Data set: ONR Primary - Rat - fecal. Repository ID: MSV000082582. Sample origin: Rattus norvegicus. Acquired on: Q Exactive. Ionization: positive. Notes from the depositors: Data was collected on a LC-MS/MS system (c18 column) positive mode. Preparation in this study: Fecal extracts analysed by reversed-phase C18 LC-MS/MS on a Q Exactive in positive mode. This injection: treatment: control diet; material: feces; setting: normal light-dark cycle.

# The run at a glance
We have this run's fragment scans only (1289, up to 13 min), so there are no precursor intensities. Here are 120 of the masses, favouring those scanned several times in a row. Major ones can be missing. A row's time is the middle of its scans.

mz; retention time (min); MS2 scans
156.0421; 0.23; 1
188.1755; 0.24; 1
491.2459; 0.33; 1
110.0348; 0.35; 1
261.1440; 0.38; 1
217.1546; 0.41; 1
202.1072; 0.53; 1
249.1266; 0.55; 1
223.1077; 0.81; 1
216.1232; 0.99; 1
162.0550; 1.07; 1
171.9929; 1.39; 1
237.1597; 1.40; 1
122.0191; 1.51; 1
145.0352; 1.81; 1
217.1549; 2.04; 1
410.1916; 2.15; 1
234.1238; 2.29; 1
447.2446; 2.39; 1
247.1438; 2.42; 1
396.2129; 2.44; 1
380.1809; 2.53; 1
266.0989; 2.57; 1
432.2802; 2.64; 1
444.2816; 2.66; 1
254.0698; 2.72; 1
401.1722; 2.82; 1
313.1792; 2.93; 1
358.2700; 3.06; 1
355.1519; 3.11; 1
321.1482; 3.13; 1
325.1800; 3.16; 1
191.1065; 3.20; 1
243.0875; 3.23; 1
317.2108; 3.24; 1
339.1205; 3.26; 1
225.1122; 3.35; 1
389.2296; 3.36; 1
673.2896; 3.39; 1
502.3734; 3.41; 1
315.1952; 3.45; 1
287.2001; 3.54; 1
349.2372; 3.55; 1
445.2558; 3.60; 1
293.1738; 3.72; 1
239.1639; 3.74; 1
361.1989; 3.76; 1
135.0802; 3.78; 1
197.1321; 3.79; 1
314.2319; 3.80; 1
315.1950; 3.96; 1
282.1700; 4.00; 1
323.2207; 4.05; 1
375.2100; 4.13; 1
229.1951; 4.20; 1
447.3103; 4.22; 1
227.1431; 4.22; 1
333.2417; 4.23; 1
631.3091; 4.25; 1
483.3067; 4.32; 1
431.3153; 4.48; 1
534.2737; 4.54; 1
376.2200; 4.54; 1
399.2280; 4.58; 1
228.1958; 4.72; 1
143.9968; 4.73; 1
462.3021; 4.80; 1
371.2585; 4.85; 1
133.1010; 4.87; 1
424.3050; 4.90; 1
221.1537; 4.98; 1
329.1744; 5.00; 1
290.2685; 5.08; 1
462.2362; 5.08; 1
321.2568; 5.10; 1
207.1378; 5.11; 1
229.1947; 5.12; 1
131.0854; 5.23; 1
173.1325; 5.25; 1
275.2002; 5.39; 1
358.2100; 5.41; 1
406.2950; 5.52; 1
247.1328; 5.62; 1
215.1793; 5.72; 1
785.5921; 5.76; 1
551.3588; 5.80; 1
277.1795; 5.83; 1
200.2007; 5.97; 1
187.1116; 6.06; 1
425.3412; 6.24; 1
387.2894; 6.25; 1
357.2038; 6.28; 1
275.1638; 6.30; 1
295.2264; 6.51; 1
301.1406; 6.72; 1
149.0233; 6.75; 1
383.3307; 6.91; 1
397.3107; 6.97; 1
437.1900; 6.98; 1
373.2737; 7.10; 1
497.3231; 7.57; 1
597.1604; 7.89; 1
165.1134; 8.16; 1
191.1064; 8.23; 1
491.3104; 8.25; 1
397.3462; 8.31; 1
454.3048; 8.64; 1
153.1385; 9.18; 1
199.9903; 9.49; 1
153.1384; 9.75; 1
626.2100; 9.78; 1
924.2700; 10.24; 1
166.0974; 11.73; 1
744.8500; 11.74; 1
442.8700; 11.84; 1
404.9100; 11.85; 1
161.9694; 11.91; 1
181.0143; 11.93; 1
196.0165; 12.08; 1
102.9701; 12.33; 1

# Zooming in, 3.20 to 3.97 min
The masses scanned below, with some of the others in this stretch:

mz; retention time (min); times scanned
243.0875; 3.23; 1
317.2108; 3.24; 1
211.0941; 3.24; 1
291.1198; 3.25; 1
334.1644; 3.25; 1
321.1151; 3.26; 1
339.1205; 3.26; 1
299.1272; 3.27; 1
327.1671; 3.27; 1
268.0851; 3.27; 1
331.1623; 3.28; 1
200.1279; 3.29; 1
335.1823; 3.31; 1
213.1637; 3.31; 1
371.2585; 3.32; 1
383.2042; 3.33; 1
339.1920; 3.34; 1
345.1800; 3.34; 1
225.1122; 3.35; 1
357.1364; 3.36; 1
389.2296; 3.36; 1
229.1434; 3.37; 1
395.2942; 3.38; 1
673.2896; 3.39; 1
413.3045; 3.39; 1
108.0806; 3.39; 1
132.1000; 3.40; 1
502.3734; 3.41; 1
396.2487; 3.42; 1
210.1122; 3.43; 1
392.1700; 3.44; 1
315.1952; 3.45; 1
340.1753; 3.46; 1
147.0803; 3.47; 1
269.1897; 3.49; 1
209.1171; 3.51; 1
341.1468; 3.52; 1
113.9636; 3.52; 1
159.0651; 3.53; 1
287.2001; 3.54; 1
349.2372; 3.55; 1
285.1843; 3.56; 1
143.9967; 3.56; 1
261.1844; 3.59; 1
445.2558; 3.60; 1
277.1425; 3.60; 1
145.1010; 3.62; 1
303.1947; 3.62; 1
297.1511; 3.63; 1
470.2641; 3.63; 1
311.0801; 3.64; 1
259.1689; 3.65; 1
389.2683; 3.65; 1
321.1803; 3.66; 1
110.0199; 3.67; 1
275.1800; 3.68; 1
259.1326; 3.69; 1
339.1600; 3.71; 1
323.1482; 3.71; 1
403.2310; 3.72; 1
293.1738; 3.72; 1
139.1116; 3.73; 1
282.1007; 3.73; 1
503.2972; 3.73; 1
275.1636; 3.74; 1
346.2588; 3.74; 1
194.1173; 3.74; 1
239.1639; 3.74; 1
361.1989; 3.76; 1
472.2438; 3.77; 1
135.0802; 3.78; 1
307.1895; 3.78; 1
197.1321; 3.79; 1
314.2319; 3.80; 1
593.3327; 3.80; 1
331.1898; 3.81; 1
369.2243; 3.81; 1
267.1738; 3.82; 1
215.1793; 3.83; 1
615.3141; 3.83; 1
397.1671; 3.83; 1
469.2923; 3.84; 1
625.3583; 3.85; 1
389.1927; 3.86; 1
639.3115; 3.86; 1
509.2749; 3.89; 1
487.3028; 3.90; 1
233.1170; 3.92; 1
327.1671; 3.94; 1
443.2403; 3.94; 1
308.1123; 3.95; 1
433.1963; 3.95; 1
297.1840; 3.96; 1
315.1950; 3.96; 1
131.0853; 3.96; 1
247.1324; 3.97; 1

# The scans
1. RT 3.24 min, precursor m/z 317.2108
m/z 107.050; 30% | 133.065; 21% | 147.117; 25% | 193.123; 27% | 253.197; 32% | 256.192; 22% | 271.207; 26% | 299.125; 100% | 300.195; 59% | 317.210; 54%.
Ion formula C20H29O3+; adduct and structure open.

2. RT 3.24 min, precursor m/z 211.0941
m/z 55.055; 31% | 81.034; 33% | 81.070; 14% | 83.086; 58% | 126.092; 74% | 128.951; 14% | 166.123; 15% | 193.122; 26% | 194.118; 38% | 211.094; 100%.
Best ion formula, uncertain: C9H16NaO4+.

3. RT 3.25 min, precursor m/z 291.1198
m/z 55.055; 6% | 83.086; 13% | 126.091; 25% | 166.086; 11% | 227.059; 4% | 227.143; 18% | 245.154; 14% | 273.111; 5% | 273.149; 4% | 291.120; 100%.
By mass alone: 126.091 C7H12NO+, 83.086 C6H11+, 55.055 C4H7+. No confident formula. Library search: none.

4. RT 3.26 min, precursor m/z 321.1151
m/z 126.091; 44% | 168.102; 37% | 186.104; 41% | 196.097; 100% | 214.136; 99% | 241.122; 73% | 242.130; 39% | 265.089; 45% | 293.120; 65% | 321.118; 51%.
Losses from the precursor: CO to 293.120. By mass alone: 126.091 C7H12NO+. No confident formula. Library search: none.

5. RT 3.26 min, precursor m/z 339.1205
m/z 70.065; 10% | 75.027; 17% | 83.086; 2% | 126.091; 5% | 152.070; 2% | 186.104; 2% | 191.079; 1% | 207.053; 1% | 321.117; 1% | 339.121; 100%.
By mass alone: 126.091 C7H12NO+, 83.086 C6H11+, 70.065 C4H8N+. No confident formula. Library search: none.

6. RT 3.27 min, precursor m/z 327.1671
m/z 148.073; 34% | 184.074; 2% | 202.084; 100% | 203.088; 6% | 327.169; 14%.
Best ion formula, uncertain: C17H24N2NaO3+. Confidence 0.69.
Peak formulas, by exact mass: m/z 327.169 C17H24N2NaO3+ precursor; m/z 202.084 C10H13NNaO2+; m/z 148.073 C7H11NNaO+

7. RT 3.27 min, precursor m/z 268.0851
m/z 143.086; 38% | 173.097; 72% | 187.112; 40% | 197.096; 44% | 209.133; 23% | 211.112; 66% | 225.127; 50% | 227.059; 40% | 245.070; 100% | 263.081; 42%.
Probably not a sample metabolite as such: calcium adduct ion, CaC11H18NO4+. Confidence 0.57.

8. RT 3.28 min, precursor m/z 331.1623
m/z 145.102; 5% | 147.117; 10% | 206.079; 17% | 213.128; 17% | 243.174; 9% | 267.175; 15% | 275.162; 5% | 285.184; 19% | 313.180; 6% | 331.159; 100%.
By mass alone: 147.117 C11H15+, 145.102 C11H13+. No confident formula. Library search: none.

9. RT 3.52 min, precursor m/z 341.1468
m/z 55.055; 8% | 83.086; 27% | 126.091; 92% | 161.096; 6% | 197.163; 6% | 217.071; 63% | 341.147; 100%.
Best ion formula, uncertain: C17H22N2NaO4+. This scan alone may not settle the call. Confidence 0.76.
Peak formulas, by exact mass: m/z 341.147 C17H22N2NaO4+ precursor; m/z 217.071 C10H12NNaO3+•; m/z 161.096 C11H13O+; m/z 126.091 C7H12NO+; m/z 83.086 C6H11+; m/z 55.055 C4H7+

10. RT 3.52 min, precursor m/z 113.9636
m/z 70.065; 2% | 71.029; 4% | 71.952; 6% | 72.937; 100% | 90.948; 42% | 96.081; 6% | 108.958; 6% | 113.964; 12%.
Probably not a sample metabolite as such: iron adduct ion, FeC2H4NO+. Confidence 0.97.

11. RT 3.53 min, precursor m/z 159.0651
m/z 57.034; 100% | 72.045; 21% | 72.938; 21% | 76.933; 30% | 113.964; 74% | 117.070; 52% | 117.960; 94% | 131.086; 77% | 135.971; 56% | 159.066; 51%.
Best ion formula, uncertain: C7H11O4+. This scan alone may not settle the call.

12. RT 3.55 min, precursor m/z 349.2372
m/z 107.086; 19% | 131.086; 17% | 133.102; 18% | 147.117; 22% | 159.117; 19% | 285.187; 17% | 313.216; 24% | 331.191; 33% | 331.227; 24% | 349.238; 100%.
Ion formula C21H33O4+; adduct and structure open. Confidence 1.00.
Peak formulas, by exact mass: m/z 349.238 C21H33O4+ precursor; m/z 331.227 C21H31O3+; m/z 313.216 C21H29O2+; m/z 159.117 C12H15+; m/z 147.117 C11H15+; m/z 133.102 C10H13+; m/z 131.086 C10H11+; m/z 107.086 C8H11+

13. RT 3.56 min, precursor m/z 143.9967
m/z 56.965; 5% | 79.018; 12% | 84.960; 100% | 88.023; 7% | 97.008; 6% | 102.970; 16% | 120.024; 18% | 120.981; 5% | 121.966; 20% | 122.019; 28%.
Likely inorganic or metal-containing ion. This scan alone may not settle the call. Confidence 0.78.

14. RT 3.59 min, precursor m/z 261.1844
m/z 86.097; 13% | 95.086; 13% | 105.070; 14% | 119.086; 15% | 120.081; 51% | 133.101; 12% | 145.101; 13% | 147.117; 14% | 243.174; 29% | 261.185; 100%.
Losses from the precursor: H2O to 243.174. By mass alone: 147.117 C11H15+, 145.101 C11H13+, 133.101 C10H13+, 119.086 C9H11+, 105.070 C8H9+, 95.086 C7H11+, 86.097 C5H12N+. No confident formula. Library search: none.

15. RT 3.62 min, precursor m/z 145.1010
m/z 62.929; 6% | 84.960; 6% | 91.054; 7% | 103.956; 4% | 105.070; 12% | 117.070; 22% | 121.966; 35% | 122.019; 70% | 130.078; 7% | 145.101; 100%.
Ion formula C11H13+; adduct and structure open. This scan alone may not settle the call.

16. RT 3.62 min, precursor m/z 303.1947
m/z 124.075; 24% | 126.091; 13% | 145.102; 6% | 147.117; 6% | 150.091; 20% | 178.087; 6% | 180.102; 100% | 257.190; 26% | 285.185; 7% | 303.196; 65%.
Best ion formula, uncertain: C19H27O3+. This ion alone may not settle the call. Much of the strong signal is not assigned to this ion.

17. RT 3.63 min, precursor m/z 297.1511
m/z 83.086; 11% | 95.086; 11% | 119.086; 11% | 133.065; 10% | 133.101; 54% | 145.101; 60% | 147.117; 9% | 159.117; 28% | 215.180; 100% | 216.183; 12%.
Ranked ion formulas (unconfirmed): C16H25O3S+, score 0.55. Under C16H25O3S+: peaks explained: 215.180 C16H23+, 159.117 C12H15+, 147.117 C11H15+, 145.101 C11H13+, 133.101 C10H13+, 133.065 C9H9O+, 119.086 C9H11+, 95.086 C7H11+, 83.086 C6H11+. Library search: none.

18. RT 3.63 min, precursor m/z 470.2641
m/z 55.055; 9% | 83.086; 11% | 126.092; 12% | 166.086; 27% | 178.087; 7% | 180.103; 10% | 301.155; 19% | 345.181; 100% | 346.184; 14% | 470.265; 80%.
Best ion formula, uncertain: C26H36N3O5+. Possibly formed in the source. Confidence 0.88.
Peak formulas, by exact mass: m/z 470.265 C26H36N3O5+ precursor; m/z 345.181 C19H25N2O4+; m/z 301.155 C17H21N2O3+; m/z 180.103 C10H14NO2+; m/z 178.087 C10H12NO2+; m/z 166.086 C9H12NO2+; m/z 126.092 C7H12NO+; m/z 83.086 C6H11+; m/z 55.055 C4H7+

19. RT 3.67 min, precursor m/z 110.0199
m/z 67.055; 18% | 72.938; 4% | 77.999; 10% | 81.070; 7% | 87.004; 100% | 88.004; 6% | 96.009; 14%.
No confident formula. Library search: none.

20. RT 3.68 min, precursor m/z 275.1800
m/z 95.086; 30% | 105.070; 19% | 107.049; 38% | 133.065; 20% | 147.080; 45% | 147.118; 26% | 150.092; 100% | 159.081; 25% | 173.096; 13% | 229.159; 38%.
By mass alone: 105.070 C8H9+, 95.086 C7H11+. No confident formula. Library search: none.

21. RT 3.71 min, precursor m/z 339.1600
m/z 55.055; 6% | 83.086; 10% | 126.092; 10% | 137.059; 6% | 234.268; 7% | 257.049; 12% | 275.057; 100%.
By mass alone: 126.092 C7H12NO+, 83.086 C6H11+, 55.055 C4H7+. No confident formula. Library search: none.

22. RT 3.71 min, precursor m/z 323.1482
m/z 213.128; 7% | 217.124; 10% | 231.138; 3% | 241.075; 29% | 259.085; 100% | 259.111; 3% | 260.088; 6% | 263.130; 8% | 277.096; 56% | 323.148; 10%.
Ion formula C17H23O6+; adduct and structure open. This scan alone may not settle the call. Much of the strong signal is not assigned to this ion.

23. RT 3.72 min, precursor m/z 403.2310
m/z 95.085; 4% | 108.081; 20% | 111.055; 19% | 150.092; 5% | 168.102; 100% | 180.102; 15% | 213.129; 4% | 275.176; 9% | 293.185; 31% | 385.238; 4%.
By mass alone: 150.092 C9H12NO+, 111.055 C5H7N2O+, 108.081 C7H10N+. No confident formula. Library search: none.

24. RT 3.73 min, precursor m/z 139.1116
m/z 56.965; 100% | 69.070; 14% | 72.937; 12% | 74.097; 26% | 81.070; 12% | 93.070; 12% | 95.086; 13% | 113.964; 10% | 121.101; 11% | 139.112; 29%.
Ion formula C9H15O+; adduct and structure open. Much of the strong signal is not assigned to this ion.

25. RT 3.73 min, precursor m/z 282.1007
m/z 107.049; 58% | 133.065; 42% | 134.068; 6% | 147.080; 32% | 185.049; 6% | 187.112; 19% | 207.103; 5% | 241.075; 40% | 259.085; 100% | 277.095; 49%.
By mass alone: 107.049 C7H7O+. No confident formula. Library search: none.

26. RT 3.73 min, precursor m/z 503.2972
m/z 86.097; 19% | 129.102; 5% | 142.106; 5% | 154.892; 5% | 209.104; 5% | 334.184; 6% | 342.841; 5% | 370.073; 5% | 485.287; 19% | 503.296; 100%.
Losses from the precursor: H2O to 485.287. By mass alone: 86.097 C5H12N+. No confident formula. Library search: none.

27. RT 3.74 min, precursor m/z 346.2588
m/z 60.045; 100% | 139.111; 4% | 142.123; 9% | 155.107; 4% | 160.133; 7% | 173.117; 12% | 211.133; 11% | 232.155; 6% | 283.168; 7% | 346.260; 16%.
Best ion formula, uncertain: C18H36NO5+. This scan alone may not settle the call. Confidence 0.81.
Peak formulas, by exact mass: m/z 346.260 C18H36NO5+ precursor; m/z 232.155 C11H22NO4+; m/z 173.117 C9H17O3+; m/z 160.133 C8H18NO2+; m/z 142.123 C8H16NO+; m/z 139.111 C9H15O+; m/z 60.045 C2H6NO+

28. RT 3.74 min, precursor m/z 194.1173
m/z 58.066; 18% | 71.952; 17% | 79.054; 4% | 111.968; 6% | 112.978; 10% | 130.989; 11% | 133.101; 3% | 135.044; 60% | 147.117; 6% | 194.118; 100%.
Likely formula C11H16NO2 ([M]+, ion C11H16NO2+). Confidence 0.80.
Peak formulas, by exact mass: m/z 194.118 C11H16NO2+ precursor; m/z 135.044 C8H7O2+; m/z 133.101 C10H13+; m/z 79.054 C6H7+; m/z 58.066 C3H8N+
Ranked candidates for C11H16NO2 [M]+: (4-carboxyphenyl)methyl-trimethylazanium, C[N+](C)(C)Cc1ccc(C(=O)O)cc1 (48%); (3-carboxyphenyl)methyl-trimethylazanium, C[N+](C)(C)Cc1cccc(C(=O)O)c1 (3%); other (49%)

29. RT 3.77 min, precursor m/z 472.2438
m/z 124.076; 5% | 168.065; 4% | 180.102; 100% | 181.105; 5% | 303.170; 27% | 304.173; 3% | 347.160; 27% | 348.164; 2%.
Ion formula C25H34N3O6+; adduct and structure open. This scan alone may not settle the call. Confidence 0.90.
Peak formulas, by exact mass: m/z 347.160 C18H23N2O5+; m/z 303.170 C17H23N2O3+; m/z 180.102 C10H14NO2+; m/z 168.065 C8H10NO3+; m/z 124.076 C7H10NO+

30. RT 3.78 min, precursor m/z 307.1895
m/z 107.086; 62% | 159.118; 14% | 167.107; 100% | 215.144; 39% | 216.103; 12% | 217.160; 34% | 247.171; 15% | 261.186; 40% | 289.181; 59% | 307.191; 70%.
Best ion formula, uncertain: C18H27O4+. Confidence 0.76.
Peak formulas, by exact mass: m/z 307.191 C18H27O4+ precursor; m/z 289.181 C18H25O3+; m/z 261.186 C17H25O2+; m/z 217.160 C15H21O+; m/z 167.107 C10H15O2+; m/z 107.086 C8H11+
Ranked candidates for C18H26O4 [M+H]+: CC(C1C(=O)CC(C)(C)CC1=O)C1C(=O)CC(C)(C)CC1=O (5%); CC(C1=C(O)CC(C)(C)CC1=O)C1C(=O)CC(C)(C)CC1=O (5%); other (90%)

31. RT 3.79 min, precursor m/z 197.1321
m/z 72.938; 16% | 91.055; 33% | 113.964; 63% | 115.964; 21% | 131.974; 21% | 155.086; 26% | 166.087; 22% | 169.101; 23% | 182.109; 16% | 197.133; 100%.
Ion formula C15H17+; adduct and structure open. This scan alone may not settle the call.

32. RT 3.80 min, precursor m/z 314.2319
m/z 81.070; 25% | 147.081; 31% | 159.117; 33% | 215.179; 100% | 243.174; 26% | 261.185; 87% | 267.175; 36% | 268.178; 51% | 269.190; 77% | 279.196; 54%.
Likely formula C17H28O4 ([M+NH4]+, ion C17H32NO4+). Confidence 0.87.
Peak formulas, by exact mass: m/z 279.196 C17H27O3+; m/z 261.185 C17H25O2+; m/z 243.174 C17H23O+; m/z 215.179 C16H23+; m/z 159.117 C12H15+; m/z 147.081 C10H11O+; m/z 81.070 C6H9+

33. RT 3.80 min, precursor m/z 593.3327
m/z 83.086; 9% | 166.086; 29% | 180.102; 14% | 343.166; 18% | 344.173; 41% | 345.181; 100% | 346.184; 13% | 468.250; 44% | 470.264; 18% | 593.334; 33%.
Tentatively Urobilinogen, CCC1=C(C)C(Cc2[nH]c(Cc3[nH]c(CC4NC(=O)C(C)=C4CC)c(C)c3CCC(=O)O)c(CCC(=O)O)c2C)NC1=O (C33H44N4O6, [M+H]+). Confidence 0.54.
Peak formulas, by exact mass: m/z 593.334 C33H45N4O6+ precursor; m/z 470.264 C26H36N3O5+; m/z 468.250 C26H34N3O5+; m/z 345.181 C19H25N2O4+; m/z 344.173 C19H24N2O4+•; m/z 343.166 C19H23N2O4+; m/z 180.102 C10H14NO2+; m/z 166.086 C9H12NO2+; m/z 83.086 C6H11+
Ranked candidates for C33H44N4O6 [M+H]+: Urobilinogen, CCC1=C(C)C(Cc2[nH]c(Cc3[nH]c(CC4NC(=O)C(C)=C4CC)c(C)c3CCC(=O)O)c(CCC(=O)O)c2C)NC1=O (54%); other (46%)

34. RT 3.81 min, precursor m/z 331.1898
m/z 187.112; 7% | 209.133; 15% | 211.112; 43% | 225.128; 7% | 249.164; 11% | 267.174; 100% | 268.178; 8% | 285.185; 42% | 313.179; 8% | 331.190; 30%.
[M+H]+ of C20H26O4; a weak lead is 15-Hydroxy-7-oxodehydroabietic acid, CC(C)(O)c1ccc2c(c1)C(=O)CC1C(C)(C(=O)O)CCCC21C or something close to it. Confidence 0.67.
Peak formulas, by exact mass: m/z 331.190 C20H27O4+ precursor; m/z 313.179 C20H25O3+; m/z 285.185 C19H25O2+; m/z 267.174 C19H23O+; m/z 249.164 C19H21+; m/z 225.128 C16H17O+; m/z 211.112 C15H15O+; m/z 209.133 C16H17+; m/z 187.112 C13H15O+
Ranked candidates for C20H26O4 [M+H]+: 15-Hydroxy-7-oxodehydroabietic acid, CC(C)(O)c1ccc2c(c1)C(=O)CC1C(C)(C(=O)O)CCCC21C (25%); C=C(CO)c1ccc2c(c1)C(O)CC1C(C)(C(=O)O)CCCC21C (12%); other (63%)

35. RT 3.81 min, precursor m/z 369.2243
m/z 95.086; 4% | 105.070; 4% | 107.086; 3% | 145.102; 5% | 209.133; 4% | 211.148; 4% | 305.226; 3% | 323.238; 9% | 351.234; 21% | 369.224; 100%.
Best ion formula, uncertain: C18H34NaO6+. The call may need more than this one scan.

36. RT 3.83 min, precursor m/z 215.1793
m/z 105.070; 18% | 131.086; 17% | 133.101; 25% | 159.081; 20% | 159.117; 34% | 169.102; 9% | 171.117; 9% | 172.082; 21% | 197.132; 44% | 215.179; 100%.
Ion formula C16H23+; adduct and structure open. Confidence 0.98.
Peak formulas, by exact mass: m/z 215.179 C16H23+ precursor; m/z 171.117 C13H15+; m/z 159.117 C12H15+; m/z 133.101 C10H13+; m/z 131.086 C10H11+; m/z 105.070 C8H9+

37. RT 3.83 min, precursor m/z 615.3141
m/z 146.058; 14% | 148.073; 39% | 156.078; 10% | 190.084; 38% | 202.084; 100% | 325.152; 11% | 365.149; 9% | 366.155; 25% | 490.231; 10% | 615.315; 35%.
Comes out with scan 33, and together they fit one molecule, C33H44N4O6, as [M+H]+ there and [M+Na]+ here. Tentatively Urobilinogen, CCC1=C(C)C(Cc2[nH]c(Cc3[nH]c(CC4NC(=O)C(C)=C4CC)c(C)c3CCC(=O)O)c(CCC(=O)O)c2C)NC1=O (C33H44N4O6, [M+Na]+). Confidence 0.69.
Peak formulas, by exact mass: m/z 615.315 C33H44N4NaO6+ precursor; m/z 490.231 C26H33N3NaO5+; m/z 202.084 C10H13NNaO2+; m/z 190.084 C9H13NNaO2+; m/z 148.073 C7H11NNaO+; m/z 146.058 C7H9NNaO+
Ranked candidates for C33H44N4O6 [M+Na]+: Urobilinogen, CCC1=C(C)C(Cc2[nH]c(Cc3[nH]c(CC4NC(=O)C(C)=C4CC)c(C)c3CCC(=O)O)c(CCC(=O)O)c2C)NC1=O (69%); CCC1=C(C)C(Cc2[nH]c(Cc3[nH]c(CC4NC(=O)C(CC)=C4C)c(C)c3CCC(=O)O)c(CCC(=O)O)c2C)NC1=O (8%); other (23%)

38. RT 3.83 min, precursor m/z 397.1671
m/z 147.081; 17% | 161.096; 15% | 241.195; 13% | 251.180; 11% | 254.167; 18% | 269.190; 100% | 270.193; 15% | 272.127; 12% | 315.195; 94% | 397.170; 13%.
Ranked ion formulas (unconfirmed): C20H29O6S+, score 0.11. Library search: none.

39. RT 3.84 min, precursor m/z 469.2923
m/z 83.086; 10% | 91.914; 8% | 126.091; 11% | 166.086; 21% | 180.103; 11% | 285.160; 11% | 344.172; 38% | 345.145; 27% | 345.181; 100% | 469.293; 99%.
Best ion formula, uncertain: C27H42NaO5+. This ion alone may not settle the call. Much of the strong signal is not assigned to this ion.

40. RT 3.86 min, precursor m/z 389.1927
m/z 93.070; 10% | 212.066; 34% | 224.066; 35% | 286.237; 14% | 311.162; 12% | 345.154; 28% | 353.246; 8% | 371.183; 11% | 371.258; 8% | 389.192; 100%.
Best ion formula, uncertain: C20H30NaO6+. Confidence 0.74.
Peak formulas, by exact mass: m/z 389.192 C20H30NaO6+ precursor; m/z 371.183 C20H28NaO5+; m/z 311.162 C18H24NaO3+; m/z 93.070 C7H9+

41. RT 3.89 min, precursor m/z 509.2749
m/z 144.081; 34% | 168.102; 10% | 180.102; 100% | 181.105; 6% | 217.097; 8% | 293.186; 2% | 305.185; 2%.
By mass alone: 144.081 C10H10N+. Ranked ion formulas (unconfirmed): C28H37N4O5+, score 0.12. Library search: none.

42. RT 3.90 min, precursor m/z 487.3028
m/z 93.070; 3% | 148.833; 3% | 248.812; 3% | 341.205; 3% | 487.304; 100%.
Ion formula C27H44NaO6+; adduct and structure open. This scan alone may not settle the call.

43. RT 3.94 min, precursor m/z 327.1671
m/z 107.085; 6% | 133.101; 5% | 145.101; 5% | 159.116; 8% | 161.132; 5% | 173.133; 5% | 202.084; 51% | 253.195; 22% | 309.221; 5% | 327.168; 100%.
By mass alone: 173.133 C13H17+, 161.132 C12H17+, 159.116 C12H15+, 145.101 C11H13+, 133.101 C10H13+, 107.085 C8H11+. No confident formula. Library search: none.

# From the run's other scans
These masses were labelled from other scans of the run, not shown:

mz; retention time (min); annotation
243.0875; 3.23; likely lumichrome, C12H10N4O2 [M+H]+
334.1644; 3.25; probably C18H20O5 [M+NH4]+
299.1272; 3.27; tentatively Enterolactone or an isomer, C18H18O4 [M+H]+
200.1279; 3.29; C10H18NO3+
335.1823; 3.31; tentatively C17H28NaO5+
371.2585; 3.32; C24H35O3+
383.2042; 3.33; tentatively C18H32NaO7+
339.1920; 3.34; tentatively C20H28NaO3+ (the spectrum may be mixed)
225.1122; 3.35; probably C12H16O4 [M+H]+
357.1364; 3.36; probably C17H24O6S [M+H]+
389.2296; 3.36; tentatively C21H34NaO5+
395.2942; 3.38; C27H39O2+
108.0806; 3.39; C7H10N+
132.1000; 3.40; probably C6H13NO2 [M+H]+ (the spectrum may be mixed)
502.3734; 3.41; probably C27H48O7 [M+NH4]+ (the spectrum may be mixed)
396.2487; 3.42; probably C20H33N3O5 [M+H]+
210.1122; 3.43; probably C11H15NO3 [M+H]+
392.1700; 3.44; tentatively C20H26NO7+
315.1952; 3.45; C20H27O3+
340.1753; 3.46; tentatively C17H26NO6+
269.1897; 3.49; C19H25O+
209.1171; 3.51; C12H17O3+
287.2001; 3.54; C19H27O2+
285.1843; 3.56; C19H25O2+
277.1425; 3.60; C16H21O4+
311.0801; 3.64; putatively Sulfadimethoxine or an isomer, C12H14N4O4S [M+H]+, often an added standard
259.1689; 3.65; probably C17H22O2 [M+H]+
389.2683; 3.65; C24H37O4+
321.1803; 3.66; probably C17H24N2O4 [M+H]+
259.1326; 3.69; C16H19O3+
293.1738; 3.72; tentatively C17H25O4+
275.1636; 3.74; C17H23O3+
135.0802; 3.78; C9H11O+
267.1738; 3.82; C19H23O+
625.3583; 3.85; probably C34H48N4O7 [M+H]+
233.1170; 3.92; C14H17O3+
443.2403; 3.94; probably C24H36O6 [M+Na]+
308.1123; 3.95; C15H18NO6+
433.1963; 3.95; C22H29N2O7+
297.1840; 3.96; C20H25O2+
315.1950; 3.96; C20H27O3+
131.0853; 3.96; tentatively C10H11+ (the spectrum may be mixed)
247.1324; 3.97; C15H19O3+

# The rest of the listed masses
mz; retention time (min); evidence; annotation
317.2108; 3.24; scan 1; probably C20H29O3+
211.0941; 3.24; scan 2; tentatively C9H16NaO4+
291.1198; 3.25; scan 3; unknown
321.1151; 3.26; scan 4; unknown
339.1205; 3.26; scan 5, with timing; probably [M+Na]+ of the molecule that gives 334.1644 (C18H20O5)
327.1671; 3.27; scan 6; tentatively C17H24N2NaO3+
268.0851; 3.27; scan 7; probably a calcium adduct ion
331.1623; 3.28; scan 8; unknown
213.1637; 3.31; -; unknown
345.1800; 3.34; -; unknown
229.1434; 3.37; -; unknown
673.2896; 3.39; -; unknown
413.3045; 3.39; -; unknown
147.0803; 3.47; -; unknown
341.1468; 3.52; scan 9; tentatively C17H22N2NaO4+
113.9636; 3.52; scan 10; probably an iron adduct ion
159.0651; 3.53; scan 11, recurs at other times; tentatively C7H11O4+ (perhaps background, or a peak's tail)
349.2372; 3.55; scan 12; C21H33O4+
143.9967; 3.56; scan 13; probably an inorganic or metal-containing ion
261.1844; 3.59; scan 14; unknown
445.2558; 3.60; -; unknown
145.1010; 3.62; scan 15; probably C11H13+
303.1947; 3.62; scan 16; tentatively C19H27O3+ (the spectrum may be mixed)
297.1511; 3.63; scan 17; unknown
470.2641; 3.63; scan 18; tentatively C26H36N3O5+
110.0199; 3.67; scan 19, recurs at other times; unknown (perhaps background, or a peak's tail)
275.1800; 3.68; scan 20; unknown
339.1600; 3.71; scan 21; unknown
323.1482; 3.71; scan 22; probably C17H23O6+ (the spectrum may be mixed)
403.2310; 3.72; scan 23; unknown
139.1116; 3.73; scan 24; probably C9H15O+ (the spectrum may be mixed)
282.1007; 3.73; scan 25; unknown
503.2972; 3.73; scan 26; unknown
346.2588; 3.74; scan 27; tentatively C18H36NO5+
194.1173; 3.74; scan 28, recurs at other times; probably C11H16NO2 [M]+ (perhaps background, or a peak's tail)
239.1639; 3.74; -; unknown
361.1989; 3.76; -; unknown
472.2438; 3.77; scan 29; probably C25H34N3O6+
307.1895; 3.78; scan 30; tentatively C18H27O4+
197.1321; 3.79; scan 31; probably C15H17+
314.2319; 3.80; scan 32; probably C17H28O4 [M+NH4]+
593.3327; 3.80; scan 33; tentatively Urobilinogen, C33H44N4O6 [M+H]+
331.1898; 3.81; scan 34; tentatively 15-Hydroxy-7-oxodehydroabietic acid or an isomer, C20H26O4 [M+H]+
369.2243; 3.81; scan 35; tentatively C18H34NaO6+
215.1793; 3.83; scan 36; C16H23+
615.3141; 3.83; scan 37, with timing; probably [M+Na]+ of the molecule that gives 593.3327 (tentatively Urobilinogen)
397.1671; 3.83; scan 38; unknown
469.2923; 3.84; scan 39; tentatively C27H42NaO5+ (the spectrum may be mixed)
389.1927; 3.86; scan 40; tentatively C20H30NaO6+
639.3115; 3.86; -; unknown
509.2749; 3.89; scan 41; unknown
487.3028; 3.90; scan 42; probably C27H44NaO6+
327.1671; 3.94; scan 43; unknown

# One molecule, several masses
- At 3.25 min, 2 masses probably come from one molecule, C18H20O5: 334.1644 [M+NH4]+ and 339.1205 [M+Na]+.
- At 3.80 min, 2 masses probably come from one molecule, tentatively Urobilinogen (C33H44N4O6): 593.3327 [M+H]+ and 615.3141 [M+Na]+.